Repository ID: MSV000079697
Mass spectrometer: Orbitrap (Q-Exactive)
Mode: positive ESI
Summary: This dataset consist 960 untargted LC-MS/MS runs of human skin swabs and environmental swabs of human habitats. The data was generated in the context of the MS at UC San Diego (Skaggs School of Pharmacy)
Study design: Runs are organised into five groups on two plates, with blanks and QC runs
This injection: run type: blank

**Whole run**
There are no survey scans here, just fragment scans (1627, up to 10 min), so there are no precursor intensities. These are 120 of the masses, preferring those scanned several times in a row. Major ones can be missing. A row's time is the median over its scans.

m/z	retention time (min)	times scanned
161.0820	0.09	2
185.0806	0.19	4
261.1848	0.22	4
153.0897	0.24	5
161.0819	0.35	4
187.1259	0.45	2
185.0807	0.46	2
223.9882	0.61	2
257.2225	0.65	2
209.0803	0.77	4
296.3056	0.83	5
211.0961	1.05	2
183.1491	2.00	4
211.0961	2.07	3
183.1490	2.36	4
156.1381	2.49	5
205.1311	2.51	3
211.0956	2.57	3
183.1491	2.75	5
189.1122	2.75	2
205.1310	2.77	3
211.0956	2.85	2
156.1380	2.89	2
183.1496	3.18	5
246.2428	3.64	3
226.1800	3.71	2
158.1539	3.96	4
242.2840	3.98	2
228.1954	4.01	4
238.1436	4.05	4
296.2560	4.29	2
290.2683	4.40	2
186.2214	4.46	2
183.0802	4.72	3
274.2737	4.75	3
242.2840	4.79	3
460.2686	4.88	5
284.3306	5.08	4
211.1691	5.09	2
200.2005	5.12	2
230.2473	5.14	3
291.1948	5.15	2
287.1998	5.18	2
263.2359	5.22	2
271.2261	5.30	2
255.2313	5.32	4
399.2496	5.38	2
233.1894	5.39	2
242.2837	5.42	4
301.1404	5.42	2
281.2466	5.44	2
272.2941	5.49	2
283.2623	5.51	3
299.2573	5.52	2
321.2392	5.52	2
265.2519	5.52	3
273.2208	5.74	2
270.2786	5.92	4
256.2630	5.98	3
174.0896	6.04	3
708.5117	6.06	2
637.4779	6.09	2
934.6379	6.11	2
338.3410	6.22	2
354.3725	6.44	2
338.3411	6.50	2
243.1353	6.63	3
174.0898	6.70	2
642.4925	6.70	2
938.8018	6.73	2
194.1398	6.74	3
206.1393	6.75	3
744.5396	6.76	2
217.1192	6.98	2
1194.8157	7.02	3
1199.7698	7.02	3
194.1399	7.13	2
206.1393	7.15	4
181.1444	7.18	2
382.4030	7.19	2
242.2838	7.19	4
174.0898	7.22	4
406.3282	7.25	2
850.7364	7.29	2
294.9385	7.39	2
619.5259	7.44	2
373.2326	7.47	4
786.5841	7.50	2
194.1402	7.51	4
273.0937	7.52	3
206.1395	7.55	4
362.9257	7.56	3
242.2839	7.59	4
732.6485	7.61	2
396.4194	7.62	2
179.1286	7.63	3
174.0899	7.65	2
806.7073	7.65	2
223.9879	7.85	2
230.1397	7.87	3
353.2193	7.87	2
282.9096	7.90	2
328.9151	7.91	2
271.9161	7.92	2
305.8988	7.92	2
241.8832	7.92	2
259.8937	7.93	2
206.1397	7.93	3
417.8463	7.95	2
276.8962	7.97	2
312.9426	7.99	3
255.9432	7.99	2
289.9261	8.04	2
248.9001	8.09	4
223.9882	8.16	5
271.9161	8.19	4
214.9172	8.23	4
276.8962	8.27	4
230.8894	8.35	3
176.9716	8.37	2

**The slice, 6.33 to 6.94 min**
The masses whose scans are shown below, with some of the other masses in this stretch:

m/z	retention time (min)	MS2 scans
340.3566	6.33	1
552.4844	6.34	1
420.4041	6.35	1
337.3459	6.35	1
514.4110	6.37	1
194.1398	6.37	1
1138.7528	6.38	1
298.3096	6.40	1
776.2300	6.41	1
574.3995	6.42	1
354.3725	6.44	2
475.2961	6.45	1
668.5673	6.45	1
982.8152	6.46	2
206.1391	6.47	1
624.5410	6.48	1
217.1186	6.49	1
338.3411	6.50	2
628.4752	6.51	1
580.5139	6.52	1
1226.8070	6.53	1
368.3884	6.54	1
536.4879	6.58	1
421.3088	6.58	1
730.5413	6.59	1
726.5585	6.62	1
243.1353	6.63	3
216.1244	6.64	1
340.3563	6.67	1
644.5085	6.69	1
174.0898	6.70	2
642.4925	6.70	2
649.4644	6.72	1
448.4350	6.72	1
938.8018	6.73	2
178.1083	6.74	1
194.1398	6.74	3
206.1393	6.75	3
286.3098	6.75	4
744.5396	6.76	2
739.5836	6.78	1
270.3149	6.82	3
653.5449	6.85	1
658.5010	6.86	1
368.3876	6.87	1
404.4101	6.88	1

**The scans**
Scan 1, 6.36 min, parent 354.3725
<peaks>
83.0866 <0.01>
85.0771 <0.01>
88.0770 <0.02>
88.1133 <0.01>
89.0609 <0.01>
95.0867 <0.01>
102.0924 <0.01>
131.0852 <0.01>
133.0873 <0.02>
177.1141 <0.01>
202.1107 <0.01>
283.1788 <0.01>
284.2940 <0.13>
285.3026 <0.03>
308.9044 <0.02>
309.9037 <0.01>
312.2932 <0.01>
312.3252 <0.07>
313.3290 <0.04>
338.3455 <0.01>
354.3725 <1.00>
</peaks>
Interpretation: Likely formula C23H47NO ([M+H]+, ion C23H48NO+).
Candidates for C23H47NO [M+H]+, with the chance of each:
N-(3-methylbutyl)octadecanamide, CCCCCCCCCCCCCCCCCC(=O)NCCC(C)C 0.24
amylamine-C18:0, CCCCCCCCCCCCCCCCCC(=O)NCCCCC 0.10
N-pentan-3-yloctadecanamide, CCCCCCCCCCCCCCCCCC(=O)NC(CC)CC 0.05
other 0.61
Peak assignments:
83.0866 = C6H11+
88.1133 = C5H14N+
95.0867 = C7H11+
284.2940 = C18H38NO+ (C5H10 lost)
312.3252 = C20H42NO+ (C3H6 lost)
354.3725 = precursor

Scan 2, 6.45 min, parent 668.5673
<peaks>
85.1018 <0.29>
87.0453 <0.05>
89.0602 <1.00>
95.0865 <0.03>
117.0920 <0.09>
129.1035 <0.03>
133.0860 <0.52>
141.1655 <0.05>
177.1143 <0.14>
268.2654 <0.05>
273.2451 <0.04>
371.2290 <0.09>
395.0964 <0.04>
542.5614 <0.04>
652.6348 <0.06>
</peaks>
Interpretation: Likely formula C36H74O9 ([M+NH4]+, ion C36H78NO9+). Class: Organooxygen compounds.
Candidates for C36H74O9 [M+NH4]+, with the chance of each:
CCCCCCCCCCOCCOCCOCCOCCOCCOCCOCCOCCOCCCCCCCCCC 0.26
CCCCCCCCCCCCCCCCCCCCOCCOCCOCCOCCOCCOCCOCCOCCO (in silico) 0.07
other 0.67
Peak assignments:
85.1018 = C6H13+
117.0920 = C6H13O2+
268.2654 = C17H34NO+
371.2290 = C16H35O9+

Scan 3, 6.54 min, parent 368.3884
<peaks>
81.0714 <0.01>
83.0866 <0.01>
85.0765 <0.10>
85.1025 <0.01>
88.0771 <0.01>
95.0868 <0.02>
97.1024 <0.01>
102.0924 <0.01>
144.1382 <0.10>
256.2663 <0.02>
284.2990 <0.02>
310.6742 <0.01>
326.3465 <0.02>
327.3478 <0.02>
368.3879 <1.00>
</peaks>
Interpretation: Fragments with one fitting formula: 102.0924 C5H12NO+, 85.0765 C4H9N2+.

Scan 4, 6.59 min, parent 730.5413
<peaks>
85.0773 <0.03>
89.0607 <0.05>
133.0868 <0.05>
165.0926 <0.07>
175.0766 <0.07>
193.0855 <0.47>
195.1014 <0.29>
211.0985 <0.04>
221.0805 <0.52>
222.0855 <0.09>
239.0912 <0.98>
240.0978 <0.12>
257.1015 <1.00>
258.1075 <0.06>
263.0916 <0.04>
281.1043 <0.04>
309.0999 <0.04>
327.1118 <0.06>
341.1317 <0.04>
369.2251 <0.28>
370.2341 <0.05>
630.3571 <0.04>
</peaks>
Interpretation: Fragments with one fitting formula: 133.0868 C6H13O3+, 89.0607 C4H9O2+.

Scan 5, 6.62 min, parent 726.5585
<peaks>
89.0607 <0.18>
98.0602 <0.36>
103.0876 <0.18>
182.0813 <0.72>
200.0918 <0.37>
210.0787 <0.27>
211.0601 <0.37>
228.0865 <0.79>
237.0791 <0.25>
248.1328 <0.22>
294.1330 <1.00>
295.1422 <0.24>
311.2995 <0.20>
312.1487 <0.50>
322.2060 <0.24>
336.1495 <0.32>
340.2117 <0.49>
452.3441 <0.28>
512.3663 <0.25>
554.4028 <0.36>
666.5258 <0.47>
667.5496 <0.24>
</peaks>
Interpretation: Fragments with one fitting formula: 103.0876 C4H11N2O+, 89.0607 C4H9O2+. Commonly read as 89.0607 (polyethylene glycol unit), though other structures fit.

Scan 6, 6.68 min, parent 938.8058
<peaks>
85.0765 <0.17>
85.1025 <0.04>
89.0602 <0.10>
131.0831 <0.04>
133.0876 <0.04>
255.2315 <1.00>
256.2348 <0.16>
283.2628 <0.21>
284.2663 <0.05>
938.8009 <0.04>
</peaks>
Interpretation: Fragments with one fitting formula: 89.0602 C4H9O2+, 85.0765 C4H9N2+.

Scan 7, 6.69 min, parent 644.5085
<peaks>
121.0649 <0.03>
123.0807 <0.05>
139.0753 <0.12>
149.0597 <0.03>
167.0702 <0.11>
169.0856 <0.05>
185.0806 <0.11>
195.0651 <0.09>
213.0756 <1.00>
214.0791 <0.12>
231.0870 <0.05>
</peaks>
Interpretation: Likely formula C36H66O8 ([M+NH4]+, ion C36H70NO8+).
Peak assignments:
123.0807 = C8H11O+
139.0753 = C8H11O2+
167.0702 = C9H11O3+
169.0856 = C9H13O3+
185.0806 = C9H13O4+
195.0651 = C10H11O4+
213.0756 = C10H13O5+
231.0870 = C10H15O6+

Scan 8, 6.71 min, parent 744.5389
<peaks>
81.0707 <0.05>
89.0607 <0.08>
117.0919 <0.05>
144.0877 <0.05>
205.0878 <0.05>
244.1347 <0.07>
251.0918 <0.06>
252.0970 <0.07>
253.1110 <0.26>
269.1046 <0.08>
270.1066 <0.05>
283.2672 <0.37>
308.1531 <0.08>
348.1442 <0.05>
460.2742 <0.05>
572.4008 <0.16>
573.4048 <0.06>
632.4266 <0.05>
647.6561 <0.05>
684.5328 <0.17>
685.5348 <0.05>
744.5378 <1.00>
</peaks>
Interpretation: Fragments with one fitting formula: 117.0919 C6H13O2+, 89.0607 C4H9O2+, 81.0707 C6H9+. Commonly read as 89.0607 (polyethylene glycol unit), though other structures fit.

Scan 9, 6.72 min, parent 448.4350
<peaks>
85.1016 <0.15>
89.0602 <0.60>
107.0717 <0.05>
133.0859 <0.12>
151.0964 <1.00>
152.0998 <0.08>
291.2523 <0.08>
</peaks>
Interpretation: Likely formula C26H54O4 ([M+NH4]+, ion C26H58NO4+).
Peak assignments:
85.1016 = C6H13+
151.0964 = C6H15O4+
291.2523 = C16H35O4+ (C10H23N lost)

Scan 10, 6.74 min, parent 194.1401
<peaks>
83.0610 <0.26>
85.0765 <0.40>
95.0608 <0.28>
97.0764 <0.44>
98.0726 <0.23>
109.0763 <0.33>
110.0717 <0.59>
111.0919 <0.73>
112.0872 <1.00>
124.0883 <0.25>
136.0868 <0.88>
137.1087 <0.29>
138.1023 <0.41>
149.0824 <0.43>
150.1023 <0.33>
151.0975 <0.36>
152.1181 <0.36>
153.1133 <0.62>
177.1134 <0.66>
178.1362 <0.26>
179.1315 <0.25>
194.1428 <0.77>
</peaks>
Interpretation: Tentative formulas, best first: C9H16N5+ 0.85. The first would be C9H15N5 as [M+H]+. If C9H16N5+: peaks explained: 153.1133 C7H13N4+, 152.1181 C8H14N3+, 151.0975 C7H11N4+, 150.1023 C8H12N3+, 149.0824 C7H9N4+, 138.1023 C7H12N3+, 136.0868 C7H10N3+, 112.0872 C5H10N3+, 111.0919 C6H11N2+, 110.0717 C5H8N3+, 109.0763 C6H9N2+, 97.0764 C5H9N2+, 95.0608 C5H7N2+, 85.0765 C4H9N2+, 83.0610 C4H7N2+. Mass differences fit NH3 to 177.1134, C2H7N to 149.0824.

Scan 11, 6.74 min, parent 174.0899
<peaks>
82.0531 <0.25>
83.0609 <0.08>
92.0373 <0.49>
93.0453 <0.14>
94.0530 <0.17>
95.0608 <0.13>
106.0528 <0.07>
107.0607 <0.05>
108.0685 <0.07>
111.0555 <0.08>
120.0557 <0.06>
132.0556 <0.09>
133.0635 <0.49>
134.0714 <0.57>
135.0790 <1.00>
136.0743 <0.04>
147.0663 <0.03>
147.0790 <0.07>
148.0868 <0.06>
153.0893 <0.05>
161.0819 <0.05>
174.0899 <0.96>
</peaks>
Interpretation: Fragments with one fitting formula: 134.0714 C7H8N3+, 132.0556 C7H6N3+, 120.0557 C6H6N3+, 107.0607 C6H7N2+, 95.0608 C5H7N2+.

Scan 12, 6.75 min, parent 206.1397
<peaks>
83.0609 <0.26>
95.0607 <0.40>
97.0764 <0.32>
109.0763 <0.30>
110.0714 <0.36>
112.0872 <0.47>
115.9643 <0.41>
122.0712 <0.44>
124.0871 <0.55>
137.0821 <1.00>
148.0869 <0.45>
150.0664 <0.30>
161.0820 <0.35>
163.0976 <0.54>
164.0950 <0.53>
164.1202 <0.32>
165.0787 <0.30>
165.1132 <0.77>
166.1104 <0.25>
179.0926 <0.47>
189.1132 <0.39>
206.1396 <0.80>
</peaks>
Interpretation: Best ion formula, uncertain: C10H16N5+.
Peak assignments:
83.0609 = C4H7N2+ (C6H9N3 lost)
95.0607 = C5H7N2+ (C5H9N3 lost)
97.0764 = C5H9N2+ (C5H7N3 lost)
109.0763 = C6H9N2+ (C4H7N3 lost)
110.0714 = C5H8N3+ (C5H8N2 lost)
112.0872 = C5H10N3+ (C5H6N2 lost)
122.0712 = C6H8N3+ (C4H8N2 lost)
124.0871 = C6H10N3+ (C4H6N2 lost)
137.0821 = C6H9N4+ (C4H7N lost)
148.0869 = C8H10N3+ (C2H6N2 lost)
161.0820 = C8H9N4+ (C2H7N lost)
163.0976 = C8H11N4+ (C2H5N lost)
165.1132 = C8H13N4+ (C2H3N lost)
189.1132 = C10H13N4+ (NH3 lost)
206.1396 = precursor

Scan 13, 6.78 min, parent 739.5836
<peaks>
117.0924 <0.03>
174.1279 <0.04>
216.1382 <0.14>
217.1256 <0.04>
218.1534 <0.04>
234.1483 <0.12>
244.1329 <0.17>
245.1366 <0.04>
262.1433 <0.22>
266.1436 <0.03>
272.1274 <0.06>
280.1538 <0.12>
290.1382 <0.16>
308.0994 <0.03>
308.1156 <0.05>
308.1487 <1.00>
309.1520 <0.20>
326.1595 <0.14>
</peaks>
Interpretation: Tentative formulas, best first: C42H79N2O8+ 0.12.

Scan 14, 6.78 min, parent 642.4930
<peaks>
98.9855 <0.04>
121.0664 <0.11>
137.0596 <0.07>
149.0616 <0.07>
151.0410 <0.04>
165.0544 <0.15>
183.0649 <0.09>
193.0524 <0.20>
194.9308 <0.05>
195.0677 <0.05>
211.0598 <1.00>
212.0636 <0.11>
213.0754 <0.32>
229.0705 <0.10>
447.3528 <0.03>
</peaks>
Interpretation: Tentatively 4,6-bis(tridecoxycarbonyl)cyclohexane-1,3-dicarboxylic acid, CCCCCCCCCCCCCOC(=O)C1CC(C(=O)OCCCCCCCCCCCCC)C(C(=O)O)CC1C(=O)O or a related isomer (C36H64O8, [M+NH4]+). Class: Carboxylic acids and derivatives.
Peak assignments:
137.0596 = C8H9O2+
165.0544 = C9H9O3+
183.0649 = C9H11O4+
193.0524 = C13H7NO+•
211.0598 = C10H11O5+
213.0754 = C10H13O5+
229.0705 = C10H13O6+

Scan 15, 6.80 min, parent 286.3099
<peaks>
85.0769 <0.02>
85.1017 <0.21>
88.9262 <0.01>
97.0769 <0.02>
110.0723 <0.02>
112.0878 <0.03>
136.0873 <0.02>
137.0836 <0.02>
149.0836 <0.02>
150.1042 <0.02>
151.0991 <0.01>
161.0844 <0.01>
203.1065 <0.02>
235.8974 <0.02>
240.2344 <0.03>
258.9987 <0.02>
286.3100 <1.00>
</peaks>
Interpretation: Best ion formula, uncertain: C18H40NO+.
Peak assignments:
85.1017 = C6H13+
286.3100 = precursor

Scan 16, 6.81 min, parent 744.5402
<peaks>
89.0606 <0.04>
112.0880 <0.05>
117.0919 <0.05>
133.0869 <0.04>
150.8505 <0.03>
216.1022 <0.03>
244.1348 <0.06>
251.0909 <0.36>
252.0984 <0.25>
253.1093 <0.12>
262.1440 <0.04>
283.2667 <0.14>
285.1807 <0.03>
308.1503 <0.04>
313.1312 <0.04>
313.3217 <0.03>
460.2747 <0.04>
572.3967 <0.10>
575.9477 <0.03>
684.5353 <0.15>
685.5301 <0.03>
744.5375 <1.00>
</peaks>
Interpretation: Fragments with one fitting formula: 133.0869 C6H13O3+, 117.0919 C6H13O2+, 89.0606 C4H9O2+.

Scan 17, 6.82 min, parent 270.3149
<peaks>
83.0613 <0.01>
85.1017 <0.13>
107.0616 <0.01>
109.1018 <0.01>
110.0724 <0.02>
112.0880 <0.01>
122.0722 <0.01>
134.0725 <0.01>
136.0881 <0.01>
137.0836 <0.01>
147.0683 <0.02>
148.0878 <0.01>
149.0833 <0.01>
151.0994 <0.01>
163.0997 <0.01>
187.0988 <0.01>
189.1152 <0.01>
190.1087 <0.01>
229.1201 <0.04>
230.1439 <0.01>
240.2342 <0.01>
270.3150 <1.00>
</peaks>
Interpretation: The ion is C18H40N+. Class: Organonitrogen compounds.
Peak assignments:
85.1017 = C6H13+ (C12H27N lost)
270.3150 = precursor

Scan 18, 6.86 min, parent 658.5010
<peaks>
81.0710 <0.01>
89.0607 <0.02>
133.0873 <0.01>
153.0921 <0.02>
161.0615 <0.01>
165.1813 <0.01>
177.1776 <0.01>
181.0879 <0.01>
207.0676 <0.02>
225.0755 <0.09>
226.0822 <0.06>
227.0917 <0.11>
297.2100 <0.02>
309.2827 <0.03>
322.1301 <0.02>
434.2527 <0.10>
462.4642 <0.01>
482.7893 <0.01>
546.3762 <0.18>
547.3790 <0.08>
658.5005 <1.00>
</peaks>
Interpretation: Fragments with one fitting formula: 153.0921 C9H13O2+, 89.0607 C4H9O2+.

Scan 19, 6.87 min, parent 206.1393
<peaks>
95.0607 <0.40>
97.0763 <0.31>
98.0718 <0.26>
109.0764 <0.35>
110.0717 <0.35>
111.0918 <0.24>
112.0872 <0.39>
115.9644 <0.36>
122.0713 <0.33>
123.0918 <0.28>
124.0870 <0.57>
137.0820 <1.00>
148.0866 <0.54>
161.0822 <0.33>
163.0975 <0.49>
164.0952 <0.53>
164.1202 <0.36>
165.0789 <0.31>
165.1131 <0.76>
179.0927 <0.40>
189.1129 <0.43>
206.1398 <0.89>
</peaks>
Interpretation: Best ion formula, uncertain: C10H16N5+.
Peak assignments:
95.0607 = C5H7N2+ (C5H9N3 lost)
97.0763 = C5H9N2+ (C5H7N3 lost)
98.0718 = C4H8N3+ (C6H8N2 lost)
109.0764 = C6H9N2+ (C4H7N3 lost)
110.0717 = C5H8N3+ (C5H8N2 lost)
111.0918 = C6H11N2+ (C4H5N3 lost)
112.0872 = C5H10N3+ (C5H6N2 lost)
122.0713 = C6H8N3+ (C4H8N2 lost)
123.0918 = C7H11N2+ (C3H5N3 lost)
124.0870 = C6H10N3+ (C4H6N2 lost)
137.0820 = C6H9N4+ (C4H7N lost)
148.0866 = C8H10N3+ (C2H6N2 lost)
161.0822 = C8H9N4+ (C2H7N lost)
163.0975 = C8H11N4+ (C2H5N lost)
165.1131 = C8H13N4+ (C2H3N lost)
206.1398 = precursor

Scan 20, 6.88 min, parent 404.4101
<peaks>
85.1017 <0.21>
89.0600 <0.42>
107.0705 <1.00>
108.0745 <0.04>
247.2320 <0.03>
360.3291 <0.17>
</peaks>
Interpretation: Likely formula C24H50O3 ([M+NH4]+, ion C24H54NO3+).
Candidates for C24H50O3 [M+NH4]+, with the chance of each:
2-(2-icosoxyethoxy)ethanol, CCCCCCCCCCCCCCCCCCCCOCCOCCO 0.43
1-[2-(2-decoxyethoxy)ethoxy]decane, CCCCCCCCCCOCCOCCOCCCCCCCCCC 0.10
CC(C)CCCC(C)CCOCCOCCOCCC(C)CCCC(C)C 0.03
other 0.44
Peak assignments:
85.1017 = C6H13+
107.0705 = C4H11O3+

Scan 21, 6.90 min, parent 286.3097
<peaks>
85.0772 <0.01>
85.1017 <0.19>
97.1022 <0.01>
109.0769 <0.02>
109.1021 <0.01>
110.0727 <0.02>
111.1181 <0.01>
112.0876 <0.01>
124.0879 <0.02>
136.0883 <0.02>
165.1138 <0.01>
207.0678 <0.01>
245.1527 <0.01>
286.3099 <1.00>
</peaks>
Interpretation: Best ion formula, uncertain: C18H40NO+.
Peak assignments:
85.1017 = C6H13+
97.1022 = C7H13+
109.1021 = C8H13+
286.3099 = precursor

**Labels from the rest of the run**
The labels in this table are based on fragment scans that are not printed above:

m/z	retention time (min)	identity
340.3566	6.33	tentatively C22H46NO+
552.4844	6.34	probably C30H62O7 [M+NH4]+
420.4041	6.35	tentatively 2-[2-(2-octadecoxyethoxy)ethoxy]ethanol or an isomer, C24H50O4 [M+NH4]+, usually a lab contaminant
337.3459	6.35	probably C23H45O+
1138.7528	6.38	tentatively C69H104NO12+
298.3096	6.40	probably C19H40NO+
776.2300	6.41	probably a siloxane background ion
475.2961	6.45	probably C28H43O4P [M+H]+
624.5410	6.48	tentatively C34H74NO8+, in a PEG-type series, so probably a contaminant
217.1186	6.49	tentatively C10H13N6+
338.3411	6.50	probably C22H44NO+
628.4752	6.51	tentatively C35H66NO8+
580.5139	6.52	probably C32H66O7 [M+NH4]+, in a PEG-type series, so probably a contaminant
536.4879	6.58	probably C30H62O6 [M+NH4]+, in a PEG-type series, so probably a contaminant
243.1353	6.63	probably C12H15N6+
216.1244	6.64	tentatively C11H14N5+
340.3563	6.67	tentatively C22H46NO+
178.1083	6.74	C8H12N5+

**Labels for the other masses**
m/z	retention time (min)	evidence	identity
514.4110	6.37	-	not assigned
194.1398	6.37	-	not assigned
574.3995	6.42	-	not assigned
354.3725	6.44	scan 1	probably C23H47NO [M+H]+
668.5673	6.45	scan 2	probably C36H74O9 [M+NH4]+, in a PEG-type series, so probably a contaminant
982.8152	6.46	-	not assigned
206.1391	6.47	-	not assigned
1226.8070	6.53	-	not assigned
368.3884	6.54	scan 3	not assigned
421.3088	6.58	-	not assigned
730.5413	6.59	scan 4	not assigned
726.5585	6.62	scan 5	not assigned
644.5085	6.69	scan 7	probably C36H66O8 [M+NH4]+
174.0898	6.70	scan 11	not assigned
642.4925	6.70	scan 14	tentatively 4,6-bis(tridecoxycarbonyl)cyclohexane-1,3-dicarboxylic acid or an isomer, C36H64O8 [M+NH4]+, usually a lab contaminant
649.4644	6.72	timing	probably [M+Na]+ of the molecule that gives 644.5085 (C36H66O8)
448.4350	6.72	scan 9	probably C26H54O4 [M+NH4]+, in a PEG-type series, so probably a contaminant
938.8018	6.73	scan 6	not assigned
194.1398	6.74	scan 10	not assigned
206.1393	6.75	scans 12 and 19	tentatively C10H16N5+
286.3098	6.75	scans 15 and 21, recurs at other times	tentatively C18H40NO+ (perhaps background, or a peak's tail)
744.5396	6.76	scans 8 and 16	not assigned
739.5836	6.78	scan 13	not assigned
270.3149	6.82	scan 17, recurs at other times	C18H40N+ (perhaps background, or a peak's tail)
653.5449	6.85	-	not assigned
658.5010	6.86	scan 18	not assigned
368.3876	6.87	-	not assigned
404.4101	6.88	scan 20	probably C24H50O3 [M+NH4]+, in a PEG-type series, so probably a contaminant

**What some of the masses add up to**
- At 6.69 min, 2 masses probably come from one molecule, C36H66O8: 644.5085 [M+NH4]+ and 649.4644 [M+Na]+.